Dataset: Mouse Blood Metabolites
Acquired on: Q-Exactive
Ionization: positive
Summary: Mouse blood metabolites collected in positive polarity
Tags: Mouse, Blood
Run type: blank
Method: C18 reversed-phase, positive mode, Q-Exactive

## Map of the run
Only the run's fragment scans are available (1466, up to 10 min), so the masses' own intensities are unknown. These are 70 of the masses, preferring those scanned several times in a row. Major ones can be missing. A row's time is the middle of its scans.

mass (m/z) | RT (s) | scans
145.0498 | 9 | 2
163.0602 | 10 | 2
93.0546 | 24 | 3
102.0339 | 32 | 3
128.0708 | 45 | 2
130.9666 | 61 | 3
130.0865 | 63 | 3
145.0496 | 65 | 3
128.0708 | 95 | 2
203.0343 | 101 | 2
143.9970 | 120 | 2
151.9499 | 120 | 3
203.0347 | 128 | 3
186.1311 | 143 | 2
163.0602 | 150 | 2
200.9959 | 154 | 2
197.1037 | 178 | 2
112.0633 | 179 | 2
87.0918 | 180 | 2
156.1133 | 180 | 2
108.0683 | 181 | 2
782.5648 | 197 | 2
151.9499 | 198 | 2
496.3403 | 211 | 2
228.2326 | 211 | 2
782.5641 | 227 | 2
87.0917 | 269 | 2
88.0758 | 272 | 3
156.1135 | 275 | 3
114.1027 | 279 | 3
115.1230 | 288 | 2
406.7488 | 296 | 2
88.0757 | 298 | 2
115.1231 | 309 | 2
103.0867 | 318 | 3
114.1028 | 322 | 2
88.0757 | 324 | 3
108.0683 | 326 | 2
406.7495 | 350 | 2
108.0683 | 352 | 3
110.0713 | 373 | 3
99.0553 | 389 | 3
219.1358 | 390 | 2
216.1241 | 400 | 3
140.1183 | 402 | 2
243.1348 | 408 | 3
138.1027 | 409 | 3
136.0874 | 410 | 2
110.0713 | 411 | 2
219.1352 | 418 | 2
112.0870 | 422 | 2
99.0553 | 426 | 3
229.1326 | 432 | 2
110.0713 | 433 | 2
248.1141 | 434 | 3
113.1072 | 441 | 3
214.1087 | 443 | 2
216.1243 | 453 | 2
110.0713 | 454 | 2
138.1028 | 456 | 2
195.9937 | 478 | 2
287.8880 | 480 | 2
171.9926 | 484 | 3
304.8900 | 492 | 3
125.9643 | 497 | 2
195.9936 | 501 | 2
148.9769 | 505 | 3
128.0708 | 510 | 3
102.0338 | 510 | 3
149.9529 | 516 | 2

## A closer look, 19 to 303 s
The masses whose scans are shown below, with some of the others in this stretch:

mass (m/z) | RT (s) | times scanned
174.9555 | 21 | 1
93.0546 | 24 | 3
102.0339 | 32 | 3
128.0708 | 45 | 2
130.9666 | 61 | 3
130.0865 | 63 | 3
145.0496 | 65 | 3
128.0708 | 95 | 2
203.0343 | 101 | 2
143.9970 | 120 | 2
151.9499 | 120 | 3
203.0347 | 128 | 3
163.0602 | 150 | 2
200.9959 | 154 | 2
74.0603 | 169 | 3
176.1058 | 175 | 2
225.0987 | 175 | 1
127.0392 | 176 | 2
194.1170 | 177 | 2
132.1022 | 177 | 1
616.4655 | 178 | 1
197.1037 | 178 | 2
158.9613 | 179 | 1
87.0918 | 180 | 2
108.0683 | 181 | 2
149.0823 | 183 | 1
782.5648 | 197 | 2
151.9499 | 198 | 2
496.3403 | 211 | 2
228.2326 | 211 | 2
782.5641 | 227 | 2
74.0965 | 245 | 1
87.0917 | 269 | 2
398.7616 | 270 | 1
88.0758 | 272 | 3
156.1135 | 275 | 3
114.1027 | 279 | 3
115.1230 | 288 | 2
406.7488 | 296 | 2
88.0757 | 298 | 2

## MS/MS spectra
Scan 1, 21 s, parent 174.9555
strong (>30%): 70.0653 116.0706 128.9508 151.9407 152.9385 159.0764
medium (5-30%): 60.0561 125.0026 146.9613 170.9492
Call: Reads as inorganic or metal-containing ion. (p = 0.80)

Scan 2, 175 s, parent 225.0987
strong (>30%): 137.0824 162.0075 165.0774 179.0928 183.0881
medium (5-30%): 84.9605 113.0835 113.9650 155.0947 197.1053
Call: C9H13N4O3+; most likely C9H12N4O3 as [M+H]+. No structure assigned. (p = 0.75).
Fragment ions: 137.0824: C6H9N4+ (C3H4O3 lost); 165.0774: C7H9N4O+ (C2H4O2 lost); 179.0928: C8H11N4O+ (CH2O2 lost); 183.0881: C7H11N4O2+ (C2H2O lost)

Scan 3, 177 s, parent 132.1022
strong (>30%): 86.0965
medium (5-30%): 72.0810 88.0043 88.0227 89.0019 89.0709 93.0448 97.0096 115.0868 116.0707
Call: C6H14NO2+; most likely C6H13NO2 as [M+H]+. No structure assigned. (p = 0.83).
Fragment ions: 72.0810: C4H10N+ (C2H4O2 lost); 86.0965: C5H12N+ (CH2O2 lost); 116.0707: C5H10NO2+ (CH4 lost)

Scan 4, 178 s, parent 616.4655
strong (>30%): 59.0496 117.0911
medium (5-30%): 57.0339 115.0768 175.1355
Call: Likely PPG (10), CC(O)COC(C)COC(C)COC(C)COC(C)COC(C)COC(C)COC(C)COC(C)COC(C)CO (C30H62O11, [M+NH4]+). (p = 0.81).
Fragment ions: 57.0339: C3H5O+; 59.0496: C3H7O+; 117.0911: C6H13O2+; 175.1355: C12H17N+•
Structure candidates for C30H62O11 [M+NH4]+, most likely first: 0.81 PPG (10), CC(O)COC(C)COC(C)COC(C)COC(C)COC(C)COC(C)COC(C)COC(C)COC(C)CO; 0.06 CC(O)COC(C)COC(C)COC(C)COC(C)COCC(C)OCC(C)OCC(C)OCC(C)OCC(C)O; 0.13 other

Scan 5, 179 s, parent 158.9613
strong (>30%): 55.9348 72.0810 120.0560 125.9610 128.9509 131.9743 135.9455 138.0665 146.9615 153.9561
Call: Neutral losses: CH2O to 128.9509. No formula scored well. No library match.

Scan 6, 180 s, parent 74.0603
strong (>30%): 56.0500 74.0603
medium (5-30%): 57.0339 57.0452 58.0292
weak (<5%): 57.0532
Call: C3H8NO+; most likely C3H7NO as [M+H]+. No structure assigned. (p = 0.96).
Fragment ions: 56.0500: C3H6N+ (H2O lost); 57.0339: C3H5O+ (NH3 lost); 58.0292: C2H4NO+ (CH4 lost); 74.0603: C3H8NO+ precursor
Structure candidates for C3H7NO [M+H]+, most likely first: 0.42 Aminoacetone, CC(=O)CN; 0.06 Acetone oxime, CC(C)=NO; 0.03 N-Methylacetamide, CNC(C)=O; 0.03 3-Aminopropanal, NCCC=O; 0.46 other

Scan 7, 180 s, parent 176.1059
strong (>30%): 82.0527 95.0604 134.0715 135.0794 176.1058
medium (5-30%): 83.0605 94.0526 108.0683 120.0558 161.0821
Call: No formula scored well. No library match.

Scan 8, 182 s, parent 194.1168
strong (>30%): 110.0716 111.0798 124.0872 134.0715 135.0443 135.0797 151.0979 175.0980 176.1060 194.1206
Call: Neutral losses: H2O to 176.1060, C3H9N to 135.0443. No formula scored well. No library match.

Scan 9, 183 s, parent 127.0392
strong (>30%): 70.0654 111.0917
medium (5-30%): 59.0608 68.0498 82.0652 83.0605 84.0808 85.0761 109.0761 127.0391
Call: No formula scored well. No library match.

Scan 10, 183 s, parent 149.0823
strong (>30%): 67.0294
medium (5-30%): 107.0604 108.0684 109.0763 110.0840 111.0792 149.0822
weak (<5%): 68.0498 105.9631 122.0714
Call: C7H9N4+; most likely C7H8N4 as [M+H]+. No structure assigned. (p = 0.78).
Fragment ions: 67.0294: C3H3N2+ (C4H6N2 lost); 68.0498: C4H6N+ (C3H3N3 lost); 107.0604: C6H7N2+ (CH2N2 lost); 109.0763: C6H9N2+ (CN2 lost); 122.0714: C6H8N3+ (HCN lost); 149.0822: C7H9N4+ precursor
Structure candidates for C7H8N4 [M+H]+, most likely first: 0.40 (2,6-dimethylpyrimidin-4-yl)cyanamide, Cc1cc(NC#N)nc(C)n1; 0.14 (4,6-Dimethylpyrimidin-2-yl)cyanamide, Cc1cc(C)nc(NC#N)n1; 0.10 5,7-dimethyl-[1,2,4]triazolo[1,5-a]pyrimidine, Cc1cc(C)n2ncnc2n1; 0.36 other

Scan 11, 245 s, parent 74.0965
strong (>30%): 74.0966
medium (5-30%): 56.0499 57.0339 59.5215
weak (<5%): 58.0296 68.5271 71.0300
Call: Tentative composition C4H12N+. May be an in-source fragment.

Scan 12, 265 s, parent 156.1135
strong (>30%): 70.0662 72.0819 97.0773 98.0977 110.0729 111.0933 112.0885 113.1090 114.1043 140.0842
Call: The ion is C7H14N3O+. Another ion of the same compound would help confirm this.

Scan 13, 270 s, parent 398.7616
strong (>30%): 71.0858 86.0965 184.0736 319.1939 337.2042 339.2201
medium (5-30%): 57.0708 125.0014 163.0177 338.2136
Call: By mass alone: 86.0965 C5H12N+, 71.0858 C5H11+, 57.0708 C4H9+. No formula scored well. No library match.

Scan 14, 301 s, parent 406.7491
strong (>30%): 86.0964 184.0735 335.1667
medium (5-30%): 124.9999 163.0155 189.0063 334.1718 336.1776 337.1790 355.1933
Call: By mass alone: 86.0964 C5H12N+. No formula scored well. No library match.

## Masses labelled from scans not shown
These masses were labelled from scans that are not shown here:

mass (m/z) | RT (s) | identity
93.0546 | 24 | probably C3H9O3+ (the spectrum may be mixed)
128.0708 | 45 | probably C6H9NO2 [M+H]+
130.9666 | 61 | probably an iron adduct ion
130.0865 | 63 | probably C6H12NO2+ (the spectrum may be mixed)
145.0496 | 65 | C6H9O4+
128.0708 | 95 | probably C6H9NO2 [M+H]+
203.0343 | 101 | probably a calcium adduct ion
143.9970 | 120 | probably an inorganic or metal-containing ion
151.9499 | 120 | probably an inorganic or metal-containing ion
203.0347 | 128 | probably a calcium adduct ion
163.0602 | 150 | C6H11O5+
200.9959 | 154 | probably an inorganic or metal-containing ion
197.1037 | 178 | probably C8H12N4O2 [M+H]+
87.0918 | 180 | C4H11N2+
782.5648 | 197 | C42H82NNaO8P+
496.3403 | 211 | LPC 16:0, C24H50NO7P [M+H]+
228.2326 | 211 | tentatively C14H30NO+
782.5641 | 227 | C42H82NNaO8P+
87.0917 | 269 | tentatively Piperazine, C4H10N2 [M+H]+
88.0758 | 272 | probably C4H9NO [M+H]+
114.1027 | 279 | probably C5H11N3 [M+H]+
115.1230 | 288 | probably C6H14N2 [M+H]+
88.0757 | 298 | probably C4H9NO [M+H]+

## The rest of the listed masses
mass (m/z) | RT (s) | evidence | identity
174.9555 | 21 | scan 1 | probably an inorganic or metal-containing ion
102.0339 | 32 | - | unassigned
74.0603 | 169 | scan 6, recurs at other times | probably C3H7NO [M+H]+ (perhaps background, or a peak's tail)
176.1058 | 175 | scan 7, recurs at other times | unassigned (perhaps background, or a peak's tail)
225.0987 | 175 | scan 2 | probably C9H12N4O3 [M+H]+
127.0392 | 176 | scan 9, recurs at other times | unassigned (perhaps background, or a peak's tail)
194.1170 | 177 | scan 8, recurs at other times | unassigned (perhaps background, or a peak's tail)
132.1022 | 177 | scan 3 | probably C6H13NO2 [M+H]+
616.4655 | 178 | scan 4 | likely PPG (10), C30H62O11 [M+NH4]+, usually a lab contaminant
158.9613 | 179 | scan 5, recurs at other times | unassigned (perhaps background, or a peak's tail)
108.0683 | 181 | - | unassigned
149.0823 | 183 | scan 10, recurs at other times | probably C7H8N4 [M+H]+ (perhaps background, or a peak's tail)
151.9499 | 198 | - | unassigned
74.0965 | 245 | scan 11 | tentatively C4H12N+
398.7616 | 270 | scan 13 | unassigned
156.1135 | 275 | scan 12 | probably C7H14N3O+
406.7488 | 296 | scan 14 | unassigned